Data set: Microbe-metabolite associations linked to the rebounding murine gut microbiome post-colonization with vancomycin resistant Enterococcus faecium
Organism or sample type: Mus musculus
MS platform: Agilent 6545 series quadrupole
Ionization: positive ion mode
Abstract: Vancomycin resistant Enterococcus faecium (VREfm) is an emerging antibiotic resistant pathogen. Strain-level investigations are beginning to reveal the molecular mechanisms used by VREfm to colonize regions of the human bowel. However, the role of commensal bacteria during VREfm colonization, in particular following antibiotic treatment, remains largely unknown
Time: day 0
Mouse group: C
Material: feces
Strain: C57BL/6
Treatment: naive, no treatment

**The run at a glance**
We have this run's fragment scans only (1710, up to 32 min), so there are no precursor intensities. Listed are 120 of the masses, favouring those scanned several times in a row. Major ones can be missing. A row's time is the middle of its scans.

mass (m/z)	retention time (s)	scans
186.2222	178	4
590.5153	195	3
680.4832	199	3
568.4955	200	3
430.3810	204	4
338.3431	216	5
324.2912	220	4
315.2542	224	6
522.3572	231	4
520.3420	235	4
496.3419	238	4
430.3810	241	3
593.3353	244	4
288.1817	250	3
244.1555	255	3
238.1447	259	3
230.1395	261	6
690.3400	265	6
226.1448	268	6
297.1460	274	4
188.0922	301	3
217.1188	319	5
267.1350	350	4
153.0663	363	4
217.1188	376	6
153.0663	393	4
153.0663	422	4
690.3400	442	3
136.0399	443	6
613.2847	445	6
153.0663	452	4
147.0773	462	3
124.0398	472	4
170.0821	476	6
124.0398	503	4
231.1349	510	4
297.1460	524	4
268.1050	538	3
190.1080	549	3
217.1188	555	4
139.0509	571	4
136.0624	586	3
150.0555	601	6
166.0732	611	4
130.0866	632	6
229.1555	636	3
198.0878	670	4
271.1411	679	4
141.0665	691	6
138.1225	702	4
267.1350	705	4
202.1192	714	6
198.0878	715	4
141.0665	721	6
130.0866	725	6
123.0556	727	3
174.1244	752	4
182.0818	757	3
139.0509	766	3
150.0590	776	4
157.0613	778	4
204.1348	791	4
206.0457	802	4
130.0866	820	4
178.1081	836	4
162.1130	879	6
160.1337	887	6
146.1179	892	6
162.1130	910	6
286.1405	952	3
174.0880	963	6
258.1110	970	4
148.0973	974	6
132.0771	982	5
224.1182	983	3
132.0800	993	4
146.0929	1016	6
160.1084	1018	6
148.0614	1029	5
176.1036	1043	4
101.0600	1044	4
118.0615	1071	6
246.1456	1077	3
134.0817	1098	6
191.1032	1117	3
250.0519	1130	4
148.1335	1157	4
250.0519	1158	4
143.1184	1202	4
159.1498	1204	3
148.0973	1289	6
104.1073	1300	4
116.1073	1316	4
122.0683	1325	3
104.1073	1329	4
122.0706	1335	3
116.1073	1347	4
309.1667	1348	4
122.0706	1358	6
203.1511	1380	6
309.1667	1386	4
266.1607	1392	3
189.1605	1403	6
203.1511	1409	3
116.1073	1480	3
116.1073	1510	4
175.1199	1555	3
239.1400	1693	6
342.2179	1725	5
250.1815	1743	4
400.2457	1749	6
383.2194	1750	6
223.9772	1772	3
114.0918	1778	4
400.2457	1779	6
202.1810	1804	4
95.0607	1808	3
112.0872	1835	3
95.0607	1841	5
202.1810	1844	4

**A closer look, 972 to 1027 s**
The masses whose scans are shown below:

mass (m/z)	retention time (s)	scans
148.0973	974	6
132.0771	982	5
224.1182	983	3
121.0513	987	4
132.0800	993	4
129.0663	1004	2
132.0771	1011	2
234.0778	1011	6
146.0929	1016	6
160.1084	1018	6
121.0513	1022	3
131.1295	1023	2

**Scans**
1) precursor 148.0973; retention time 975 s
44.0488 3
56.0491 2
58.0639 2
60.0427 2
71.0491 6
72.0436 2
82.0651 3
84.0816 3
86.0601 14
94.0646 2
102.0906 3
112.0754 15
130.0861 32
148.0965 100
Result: The ion is C6H14NO3+. (p = 1.00). Likely class: Piperidines.
Assigned peaks: 44.0488 C2H6N+ loss of C4H8O3; 56.0491 C3H6N+ loss of C3H8O3; 71.0491 C4H7O+ loss of C2H7NO2; 72.0436 C3H6NO+ loss of C3H8O2; 82.0651 C5H8N+; 86.0601 C4H8NO+ loss of C2H6O2; 94.0646 C6H8N+ loss of 3 H2O; 102.0906 C5H12NO+ loss of CH2O2; 112.0754 C6H10NO+ loss of 2 H2O; 130.0861 C6H12NO2+ loss of H2O; 148.0965 C6H14NO3+ (precursor)

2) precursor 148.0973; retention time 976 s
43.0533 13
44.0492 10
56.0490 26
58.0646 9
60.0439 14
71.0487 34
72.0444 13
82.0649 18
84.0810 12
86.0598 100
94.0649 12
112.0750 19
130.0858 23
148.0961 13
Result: The ion is C6H14NO3+. (p = 1.00).
Assigned peaks: 43.0533 C3H7+ loss of C3H7NO3; 44.0492 C2H6N+ loss of C4H8O3; 56.0490 C3H6N+ loss of C3H8O3; 58.0646 C3H8N+ loss of C3H6O3; 60.0439 C2H6NO+ loss of C4H8O2; 71.0487 C4H7O+ loss of C2H7NO2; 72.0444 C3H6NO+ loss of C3H8O2; 82.0649 C5H8N+; 84.0810 C5H10N+ loss of CH2O2 + H2O; 86.0598 C4H8NO+ loss of C2H6O2; 94.0649 C6H8N+ loss of 3 H2O; 112.0750 C6H10NO+ loss of 2 H2O; 130.0858 C6H12NO2+ loss of H2O; 148.0961 C6H14NO3+ (precursor)

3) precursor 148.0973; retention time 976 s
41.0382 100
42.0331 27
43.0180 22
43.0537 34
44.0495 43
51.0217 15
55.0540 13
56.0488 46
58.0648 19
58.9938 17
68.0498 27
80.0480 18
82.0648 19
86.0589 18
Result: Formula C6H13NO3, ion [M+H]+. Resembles Fagomine (OCC1NCCC(O)C1O) but not peak for peak; possibly an isomer. Compound class: Organoheterocyclic compounds / Piperidines.
Assigned peaks: 41.0382 C3H5+ loss of C3H9NO3; 42.0331 C2H4N+ loss of C4H10O3; 43.0180 C2H3O+ loss of C4H11NO2; 43.0537 C3H7+ loss of C3H7NO3; 44.0495 C2H6N+ loss of C4H8O3; 55.0540 C4H7+ loss of C2H7NO3; 56.0488 C3H6N+ loss of C3H8O3; 58.0648 C3H8N+ loss of C3H6O3; 68.0498 C4H6N+; 82.0648 C5H8N+

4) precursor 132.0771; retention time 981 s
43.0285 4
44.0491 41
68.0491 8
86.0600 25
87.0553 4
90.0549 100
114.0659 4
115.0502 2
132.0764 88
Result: Putatively Creatine (C4H9N3O2, [M+H]+): O=C(O)CN(C)C(=N)N.
Assigned peaks: 44.0491 C2H6N+ loss of C2H4N2O2; 87.0553 C3H7N2O+ loss of CH3NO; 90.0549 C3H8NO2+ loss of CH2N2; 114.0659 C4H8N3O+ loss of H2O; 115.0502 C4H7N2O2+ loss of NH3; 132.0764 C4H10N3O2+ (precursor)

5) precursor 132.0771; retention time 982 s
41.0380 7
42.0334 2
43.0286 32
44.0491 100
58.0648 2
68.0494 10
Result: Ion C4H10N3O2+, likely [M+H]+ of C4H9N3O2; structure open. (p = 0.99). Likely class: Carboxylic acids and derivatives.
Possible structures for C4H9N3O2 [M+H]+ (probability): Creatine, CN(CC(=O)O)C(=N)N: 0.39; other: 0.61
Assigned peaks: 41.0380 C3H5+ loss of CH5N3O2; 44.0491 C2H6N+ loss of C2H4N2O2

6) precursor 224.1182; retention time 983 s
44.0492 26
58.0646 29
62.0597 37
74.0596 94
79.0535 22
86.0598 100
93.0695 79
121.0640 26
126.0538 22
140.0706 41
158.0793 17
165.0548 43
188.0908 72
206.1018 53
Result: Small ions: 93.0695 C7H9+, 58.0646 C3H8N+, 44.0492 C2H6N+.

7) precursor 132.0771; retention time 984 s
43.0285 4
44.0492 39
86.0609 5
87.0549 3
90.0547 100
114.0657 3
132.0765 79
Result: Neutral formula C4H9N3O2 ([M+H]+); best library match Creatine, SMILES CN(CC(=O)O)C(=N)N. (Carboxylic acids and derivatives).
Assigned peaks: 44.0492 C2H6N+ loss of C2H4N2O2; 87.0549 C3H7N2O+ loss of CH3NO; 90.0547 C3H8NO2+ loss of CH2N2; 114.0657 C4H8N3O+ loss of H2O; 132.0765 C4H10N3O2+ (precursor)

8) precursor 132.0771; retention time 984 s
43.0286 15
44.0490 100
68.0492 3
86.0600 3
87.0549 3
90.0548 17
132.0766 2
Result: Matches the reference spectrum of Creatine. Formula C4H9N3O2, ion [M+H]+, structure CN(CC(=O)O)C(=N)N.
Assigned peaks: 44.0490 C2H6N+ loss of C2H4N2O2; 87.0549 C3H7N2O+ loss of CH3NO; 90.0548 C3H8NO2+ loss of CH2N2; 132.0766 C4H10N3O2+ (precursor)

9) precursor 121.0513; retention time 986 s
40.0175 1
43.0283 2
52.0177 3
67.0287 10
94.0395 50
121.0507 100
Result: C5H4N4, seen as [M+H]+. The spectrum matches Purine, c1ncc2nc[nH]c2n1 (MSI level 2).
Assigned peaks: 40.0175 C2H2N+ loss of C3H3N3; 52.0177 C3H2N+ loss of C2H3N3; 67.0287 C3H3N2+ loss of C2H2N2; 94.0395 C4H4N3+ loss of HCN; 121.0507 C5H5N4+ (precursor)

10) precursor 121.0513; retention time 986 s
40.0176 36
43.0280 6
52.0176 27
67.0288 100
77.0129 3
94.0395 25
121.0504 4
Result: Neutral formula C5H4N4 ([M+H]+); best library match Purine, SMILES c1ncc2nc[nH]c2n1. Class: Imidazopyrimidines.
Assigned peaks: 40.0176 C2H2N+ loss of C3H3N3; 52.0176 C3H2N+ loss of C2H3N3; 67.0288 C3H3N2+ loss of C2H2N2; 94.0395 C4H4N3+ loss of HCN; 121.0504 C5H5N4+ (precursor)

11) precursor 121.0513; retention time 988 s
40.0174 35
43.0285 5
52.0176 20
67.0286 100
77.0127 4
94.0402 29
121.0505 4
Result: Purine, C5H4N4, [M+H]+, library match (level 2). SMILES c1ncc2nc[nH]c2n1. Compound class: Imidazopyrimidines.
Assigned peaks: 40.0174 C2H2N+ loss of C3H3N3; 52.0176 C3H2N+ loss of C2H3N3; 67.0286 C3H3N2+ loss of C2H2N2; 94.0402 C4H4N3+ loss of HCN; 121.0505 C5H5N4+ (precursor)

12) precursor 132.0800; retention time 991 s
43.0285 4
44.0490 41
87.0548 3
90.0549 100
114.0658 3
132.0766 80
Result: Ion C4H10N3O2+, likely [M+H]+ of C4H9N3O2; structure open. (p = 0.92).
Assigned peaks: 44.0490 C2H6N+ loss of C2H4N2O2; 90.0549 C3H8NO2+ loss of CH2N2; 132.0766 C4H10N3O2+ (precursor)

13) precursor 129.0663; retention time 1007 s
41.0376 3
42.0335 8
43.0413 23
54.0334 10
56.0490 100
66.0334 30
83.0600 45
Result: [M+H]+ of C5H8N2O2; best candidate, uncertain: 2-Amino-4-cyanobutanoic acid, N#CCCC(N)C(=O)O. (p = 0.66). Likely class: Carboxylic acids and derivatives.
Possible structures for C5H8N2O2 [M+H]+ (probability): 2-Amino-4-cyanobutanoic acid, N#CCCC(N)C(=O)O: 0.66; 1,2,3,4-tetrahydropyridazine-3-carboxylic acid, O=C(O)C1CC=CNN1: 0.07; 1,2,3,6-tetrahydropyrazine-2-carboxylic acid, O=C(O)C1CN=CCN1: 0.07; other: 0.20
Assigned peaks: 42.0335 C2H4N+ loss of C3H5NO2; 54.0334 C3H4N+ loss of C2H5NO2; 56.0490 C3H6N+ loss of C2H3NO2; 66.0334 C4H4N+ loss of CH5NO2; 83.0600 C4H7N2+ loss of CH2O2

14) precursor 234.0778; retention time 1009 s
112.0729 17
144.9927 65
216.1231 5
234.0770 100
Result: Ion C7H17NNaO4S+, likely [M+Na]+ of C7H17NO4S; structure open. (p = 0.99). Likely class: Organic sulfonic acids and derivatives.
Possible structures for C7H17NO4S [M+Na]+ (probability): C[N+](C)(CCO)CCCS(=O)(=O)[O-]: 0.50; other: 0.50
Assigned peaks: 112.0729 C4H11NNaO+ loss of C3H6O3S; 144.9927 C3H6NaO3S+ loss of C4H11NO; 234.0770 C7H17NNaO4S+ (precursor)

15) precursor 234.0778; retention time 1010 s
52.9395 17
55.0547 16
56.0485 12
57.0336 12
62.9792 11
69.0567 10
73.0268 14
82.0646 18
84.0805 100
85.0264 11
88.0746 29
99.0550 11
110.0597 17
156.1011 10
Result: The ion is C7H17NNaO4S+. Another ion of the same compound would help confirm this. (p = 0.96).
Assigned peaks: 55.0547 C4H7+; 56.0485 C3H6N+; 57.0336 C3H5O+; 82.0646 C5H8N+; 84.0805 C5H10N+; 85.0264 C2H6NaO2+ loss of C5H11NO2S; 88.0746 C4H10NO+ loss of C3H7NaO3S; 110.0597 C6H8NO+

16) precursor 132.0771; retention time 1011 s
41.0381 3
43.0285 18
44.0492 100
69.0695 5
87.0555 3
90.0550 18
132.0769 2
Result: C4H9N3O2, seen as [M+H]+; assigned to Creatine, CN(CC(=O)O)C(=N)N. (p = 0.91).
Possible structures for C4H9N3O2 [M+H]+ (probability): Creatine, CN(CC(=O)O)C(=N)N: 0.91; other: 0.09
Assigned peaks: 44.0492 C2H6N+ loss of C2H4N2O2; 90.0550 C3H8NO2+ loss of CH2N2; 132.0769 C4H10N3O2+ (precursor)

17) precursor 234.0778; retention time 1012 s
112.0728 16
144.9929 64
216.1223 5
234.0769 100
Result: Ion C7H17NNaO4S+, likely [M+Na]+ of C7H17NO4S; structure open. (p = 0.99). Likely class: Organic sulfonic acids and derivatives.
Possible structures for C7H17NO4S [M+Na]+ (probability): C[N+](C)(CCO)CCCS(=O)(=O)[O-]: 0.50; other: 0.50
Assigned peaks: 112.0728 C4H11NNaO+ loss of C3H6O3S; 144.9929 C3H6NaO3S+ loss of C4H11NO; 234.0769 C7H17NNaO4S+ (precursor)

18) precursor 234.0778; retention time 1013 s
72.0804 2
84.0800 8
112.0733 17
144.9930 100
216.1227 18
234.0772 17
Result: Ion C7H17NNaO4S+, likely [M+Na]+ of C7H17NO4S; structure open. (p = 0.97). Likely class: Organic sulfonic acids and derivatives.
Possible structures for C7H17NO4S [M+Na]+ (probability): C[N+](C)(CCO)CCCS(=O)(=O)[O-]: 0.50; other: 0.50
Assigned peaks: 84.0800 C5H10N+; 112.0733 C4H11NNaO+ loss of C3H6O3S; 144.9930 C3H6NaO3S+ loss of C4H11NO; 234.0772 C7H17NNaO4S+ (precursor)

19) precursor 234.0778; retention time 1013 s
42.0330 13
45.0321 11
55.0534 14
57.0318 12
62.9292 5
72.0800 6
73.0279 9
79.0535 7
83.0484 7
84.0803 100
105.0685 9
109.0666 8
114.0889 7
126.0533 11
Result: The ion is C7H17NNaO4S+. Another ion of the same compound would help confirm this. (p = 0.95).
Assigned peaks: 42.0330 C2H4N+; 55.0534 C4H7+; 72.0800 C4H10N+ loss of C3H7NaO4S; 73.0279 C3H5O2+; 79.0535 C6H7+; 83.0484 C5H7O+; 84.0803 C5H10N+

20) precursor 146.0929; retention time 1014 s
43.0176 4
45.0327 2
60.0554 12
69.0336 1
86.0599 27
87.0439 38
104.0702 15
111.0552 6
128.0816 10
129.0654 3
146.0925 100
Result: Putatively 4-guanidinobutanoic acid (C5H11N3O2, [M+H]+): NC(N)=NCCCC(=O)O.
Assigned peaks: 43.0176 C2H3O+ loss of C3H9N3O; 45.0327 C2H5O+ loss of C3H7N3O; 69.0336 C4H5O+ loss of CH7N3O; 86.0599 C4H8NO+ loss of CH4N2O; 87.0439 C4H7O2+ from *CCCC(=O)O; 104.0702 C4H10NO2+ loss of CH2N2; 111.0552 C5H7N2O+ loss of H2O + NH3; 128.0816 C5H10N3O+ loss of H2O; 129.0654 C5H9N2O2+ loss of NH3; 146.0925 C5H12N3O2+ (precursor)

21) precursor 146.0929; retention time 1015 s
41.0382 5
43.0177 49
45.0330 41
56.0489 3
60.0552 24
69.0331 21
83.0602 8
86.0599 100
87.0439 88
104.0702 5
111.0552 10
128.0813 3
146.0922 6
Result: Neutral formula C5H11N3O2 ([M+H]+); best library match 4-guanidinobutanoic acid, SMILES C(CN=C(N)N)CC(=O)O.
Assigned peaks: 41.0382 C3H5+ loss of C2H7N3O2; 43.0177 C2H3O+ loss of C3H9N3O; 45.0330 C2H5O+ loss of C3H7N3O; 56.0489 C3H6N+ loss of C2H6N2O2; 69.0331 C4H5O+ loss of CH7N3O; 83.0602 C4H7N2+ loss of CH5NO2; 86.0599 C4H8NO+ loss of CH4N2O; 87.0439 C4H7O2+ from *CCCC(=O)O; 104.0702 C4H10NO2+ loss of CH2N2; 111.0552 C5H7N2O+ loss of H2O + NH3; 128.0813 C5H10N3O+ loss of H2O; 146.0922 C5H12N3O2+ (precursor)

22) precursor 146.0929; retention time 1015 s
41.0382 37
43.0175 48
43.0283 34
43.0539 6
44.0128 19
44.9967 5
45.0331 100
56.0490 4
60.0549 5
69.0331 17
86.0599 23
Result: [M+H]+, C5H11N3O2, NC(N)=NCCCC(=O)O, 4-guanidinobutanoic acid [level 2]. Belongs to Organic acids and derivatives / Carboxylic acids and derivatives.
Assigned peaks: 41.0382 C3H5+ loss of C2H7N3O2; 43.0175 C2H3O+ loss of C3H9N3O; 43.0539 C3H7+ loss of C2H5N3O2; 44.0128 CH2NO+ loss of C4H10N2O; 44.9967 CHO2+ loss of C4H11N3; 45.0331 C2H5O+ loss of C3H7N3O; 56.0490 C3H6N+ loss of C2H6N2O2; 69.0331 C4H5O+ loss of CH7N3O; 86.0599 C4H8NO+ loss of CH4N2O

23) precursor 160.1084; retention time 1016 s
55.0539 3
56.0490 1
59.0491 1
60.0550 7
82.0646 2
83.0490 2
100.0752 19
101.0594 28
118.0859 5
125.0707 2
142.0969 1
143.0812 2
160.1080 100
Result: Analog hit: 4-guanidinobutanoic acid | NC(N)=NCCCC(=O)O | [M+H]+ | delta +14.0157 | +CH2. Likely C6H13N3O2, observed as [M+H]+. Probably one more CH2 (methylated form or homolog); the site is not known. The scaffold is a hypothesis.
Assigned peaks: 55.0539 C4H7+ loss of C2H7N3O2; 56.0490 C3H6N+ loss of C3H8N2O2; 59.0491 C3H7O+ loss of C3H7N3O; 82.0646 C5H8N+ loss of CH6N2O2; 83.0490 C5H7O+ loss of CH7N3O; 100.0752 C5H10NO+ loss of CH4N2O; 101.0594 C5H9O2+ loss of CH5N3; 118.0859 C5H12NO2+ loss of CH2N2; 125.0707 C6H9N2O+ loss of H2O + NH3; 142.0969 C6H12N3O+ loss of H2O; 143.0812 C6H11N2O2+ loss of NH3; 160.1080 C6H14N3O2+ (precursor)

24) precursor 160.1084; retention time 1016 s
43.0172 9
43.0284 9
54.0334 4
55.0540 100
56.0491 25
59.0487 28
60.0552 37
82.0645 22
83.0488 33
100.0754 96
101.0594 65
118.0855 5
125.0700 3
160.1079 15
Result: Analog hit: 4-guanidinobutanoic acid | NC(N)=NCCCC(=O)O | [M+H]+ | delta +14.0157 | +CH2. Ion C6H14N3O2+, neutral C6H13N3O2. Probably one more CH2 (methylated form or homolog); the site is not known. The link is tentative.
Assigned peaks: 43.0172 C2H3O+ loss of C4H11N3O; 55.0540 C4H7+ loss of C2H7N3O2; 56.0491 C3H6N+ loss of C3H8N2O2; 59.0487 C3H7O+ loss of C3H7N3O; 82.0645 C5H8N+ loss of CH6N2O2; 83.0488 C5H7O+ loss of CH7N3O; 100.0754 C5H10NO+ loss of CH4N2O; 101.0594 C5H9O2+ loss of CH5N3; 118.0855 C5H12NO2+ loss of CH2N2; 125.0700 C6H9N2O+ loss of H2O + NH3; 160.1079 C6H14N3O2+ (precursor)

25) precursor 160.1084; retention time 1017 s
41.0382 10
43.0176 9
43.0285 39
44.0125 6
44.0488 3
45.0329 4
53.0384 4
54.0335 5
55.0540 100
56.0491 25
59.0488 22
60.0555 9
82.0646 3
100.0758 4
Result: Ion C6H14N3O2+, likely [M+H]+ of C6H13N3O2; structure open. (p = 1.00).
Possible structures for C6H13N3O2 [M+H]+ (probability): delta-guanidinovaleric acid, N=C(N)NCCCCC(=O)O: 0.29; other: 0.71
Assigned peaks: 41.0382 C3H5+ loss of C3H9N3O2; 43.0176 C2H3O+ loss of C4H11N3O; 44.0125 CH2NO+ loss of C5H12N2O; 45.0329 C2H5O+ loss of C4H9N3O; 54.0335 C3H4N+ loss of C3H10N2O2; 55.0540 C4H7+ loss of C2H7N3O2; 56.0491 C3H6N+ loss of C3H8N2O2; 59.0488 C3H7O+ loss of C3H7N3O

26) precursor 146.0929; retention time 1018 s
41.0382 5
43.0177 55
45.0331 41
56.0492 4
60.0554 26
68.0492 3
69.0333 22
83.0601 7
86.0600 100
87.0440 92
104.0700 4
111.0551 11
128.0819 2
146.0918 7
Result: C5H11N3O2, seen as [M+H]+. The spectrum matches 4-guanidinobutanoic acid, NC(N)=NCCCC(=O)O (MSI level 2). Belongs to Organic acids and derivatives / Carboxylic acids and derivatives.
Assigned peaks: 41.0382 C3H5+ loss of C2H7N3O2; 43.0177 C2H3O+ loss of C3H9N3O; 45.0331 C2H5O+ loss of C3H7N3O; 56.0492 C3H6N+ loss of C2H6N2O2; 68.0492 C4H6N+ loss of CH6N2O2; 69.0333 C4H5O+ loss of CH7N3O; 83.0601 C4H7N2+ loss of CH5NO2; 86.0600 C4H8NO+ loss of CH4N2O; 87.0440 C4H7O2+ from *CCCC(=O)O; 104.0700 C4H10NO2+ loss of CH2N2; 111.0551 C5H7N2O+ loss of H2O + NH3; 128.0819 C5H10N3O+ loss of H2O; 146.0918 C5H12N3O2+ (precursor)

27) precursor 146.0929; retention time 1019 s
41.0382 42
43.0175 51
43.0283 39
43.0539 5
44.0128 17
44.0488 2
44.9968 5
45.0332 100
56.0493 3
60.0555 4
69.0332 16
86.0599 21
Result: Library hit: 4-guanidinobutanoic acid; C5H11N3O2; [M+H]+; NC(N)=NCCCC(=O)O. Compound class: Organic acids and derivatives / Carboxylic acids and derivatives.
Assigned peaks: 41.0382 C3H5+ loss of C2H7N3O2; 43.0175 C2H3O+ loss of C3H9N3O; 43.0539 C3H7+ loss of C2H5N3O2; 44.0128 CH2NO+ loss of C4H10N2O; 44.0488 C2H6N+ loss of C3H6N2O2; 44.9968 CHO2+ loss of C4H11N3; 45.0332 C2H5O+ loss of C3H7N3O; 56.0493 C3H6N+ loss of C2H6N2O2; 69.0332 C4H5O+ loss of CH7N3O; 86.0599 C4H8NO+ loss of CH4N2O

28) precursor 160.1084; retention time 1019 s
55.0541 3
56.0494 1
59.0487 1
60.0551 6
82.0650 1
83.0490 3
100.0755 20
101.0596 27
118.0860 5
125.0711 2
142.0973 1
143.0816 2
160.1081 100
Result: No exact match. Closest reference: 4-guanidinobutanoic acid, NC(N)=NCCCC(=O)O ([M+H]+ 146.0924), shifted by +14.0157 (+CH2). So [M+H]+ of C6H13N3O2. Suggests one more CH2 (methylated form or homolog). The scaffold is a hypothesis.
Assigned peaks: 55.0541 C4H7+ loss of C2H7N3O2; 56.0494 C3H6N+ loss of C3H8N2O2; 59.0487 C3H7O+ loss of C3H7N3O; 82.0650 C5H8N+ loss of CH6N2O2; 83.0490 C5H7O+ loss of CH7N3O; 100.0755 C5H10NO+ loss of CH4N2O; 101.0596 C5H9O2+ loss of CH5N3; 118.0860 C5H12NO2+ loss of CH2N2; 125.0711 C6H9N2O+ loss of H2O + NH3; 142.0973 C6H12N3O+ loss of H2O; 143.0816 C6H11N2O2+ loss of NH3; 160.1081 C6H14N3O2+ (precursor)

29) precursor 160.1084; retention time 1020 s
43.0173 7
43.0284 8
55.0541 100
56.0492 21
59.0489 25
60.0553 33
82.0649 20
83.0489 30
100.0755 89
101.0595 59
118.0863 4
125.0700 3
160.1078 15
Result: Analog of 4-guanidinobutanoic acid (NC(N)=NCCCC(=O)O); mass difference +14.0157, +CH2. Likely C6H13N3O2, observed as [M+H]+. Likely change: one more CH2 (methylated form or homolog). The link is tentative.
Assigned peaks: 43.0173 C2H3O+ loss of C4H11N3O; 55.0541 C4H7+ loss of C2H7N3O2; 56.0492 C3H6N+ loss of C3H8N2O2; 59.0489 C3H7O+ loss of C3H7N3O; 82.0649 C5H8N+ loss of CH6N2O2; 83.0489 C5H7O+ loss of CH7N3O; 100.0755 C5H10NO+ loss of CH4N2O; 101.0595 C5H9O2+ loss of CH5N3; 118.0863 C5H12NO2+ loss of CH2N2; 125.0700 C6H9N2O+ loss of H2O + NH3; 160.1078 C6H14N3O2+ (precursor)

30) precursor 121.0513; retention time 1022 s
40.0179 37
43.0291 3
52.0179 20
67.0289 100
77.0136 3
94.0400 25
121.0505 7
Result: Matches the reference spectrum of Purine. Formula C5H4N4, ion [M+H]+, structure c1ncc2nc[nH]c2n1. (Imidazopyrimidines).
Assigned peaks: 40.0179 C2H2N+ loss of C3H3N3; 52.0179 C3H2N+ loss of C2H3N3; 67.0289 C3H3N2+ loss of C2H2N2; 94.0400 C4H4N3+ loss of HCN; 121.0505 C5H5N4+ (precursor)

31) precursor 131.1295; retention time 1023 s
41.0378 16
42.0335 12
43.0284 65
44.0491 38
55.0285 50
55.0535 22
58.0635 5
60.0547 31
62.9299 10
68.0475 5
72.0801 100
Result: [M+H]+ of Agmatine (C5H14N4); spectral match. NCCCCNC(=N)N. Belongs to Organonitrogen compounds.
Assigned peaks: 41.0378 C3H5+ loss of C2H10N4; 44.0491 C2H6N+ loss of C3H9N3; 55.0285 C2H3N2+; 72.0801 C4H10N+ from *CCCCN

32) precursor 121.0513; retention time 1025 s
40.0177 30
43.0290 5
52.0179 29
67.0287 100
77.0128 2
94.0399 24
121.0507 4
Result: Putatively Purine (C5H4N4, [M+H]+): c1ncc2nc[nH]c2n1. Class: Organoheterocyclic compounds > Imidazopyrimidines.
Assigned peaks: 40.0177 C2H2N+ loss of C3H3N3; 52.0179 C3H2N+ loss of C2H3N3; 67.0287 C3H3N2+ loss of C2H2N2; 94.0399 C4H4N3+ loss of HCN; 121.0507 C5H5N4+ (precursor)

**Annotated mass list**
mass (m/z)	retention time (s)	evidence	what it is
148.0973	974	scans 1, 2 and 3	tentatively Fagomine or an isomer, C6H13NO3 [M+H]+
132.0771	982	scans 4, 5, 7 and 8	putatively Creatine, C4H9N3O2 [M+H]+
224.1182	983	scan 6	unknown
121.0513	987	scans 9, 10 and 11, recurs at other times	putatively Purine, C5H4N4 [M+H]+ (perhaps background, or a peak's tail)
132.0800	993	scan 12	probably C4H9N3O2 [M+H]+
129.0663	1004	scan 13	tentatively 2-Amino-4-cyanobutanoic acid, C5H8N2O2 [M+H]+
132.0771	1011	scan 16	Creatine, C4H9N3O2 [M+H]+
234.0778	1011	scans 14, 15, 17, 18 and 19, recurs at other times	probably C7H17NO4S [M+Na]+ (perhaps background, or a peak's tail)
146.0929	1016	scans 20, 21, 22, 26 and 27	putatively 4-guanidinobutanoic acid, C5H11N3O2 [M+H]+
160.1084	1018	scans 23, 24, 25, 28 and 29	probably C6H13N3O2 [M+H]+
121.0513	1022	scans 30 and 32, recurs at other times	putatively Purine, C5H4N4 [M+H]+ (perhaps background, or a peak's tail)
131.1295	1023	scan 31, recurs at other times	putatively Agmatine, C5H14N4 [M+H]+ (perhaps background, or a peak's tail)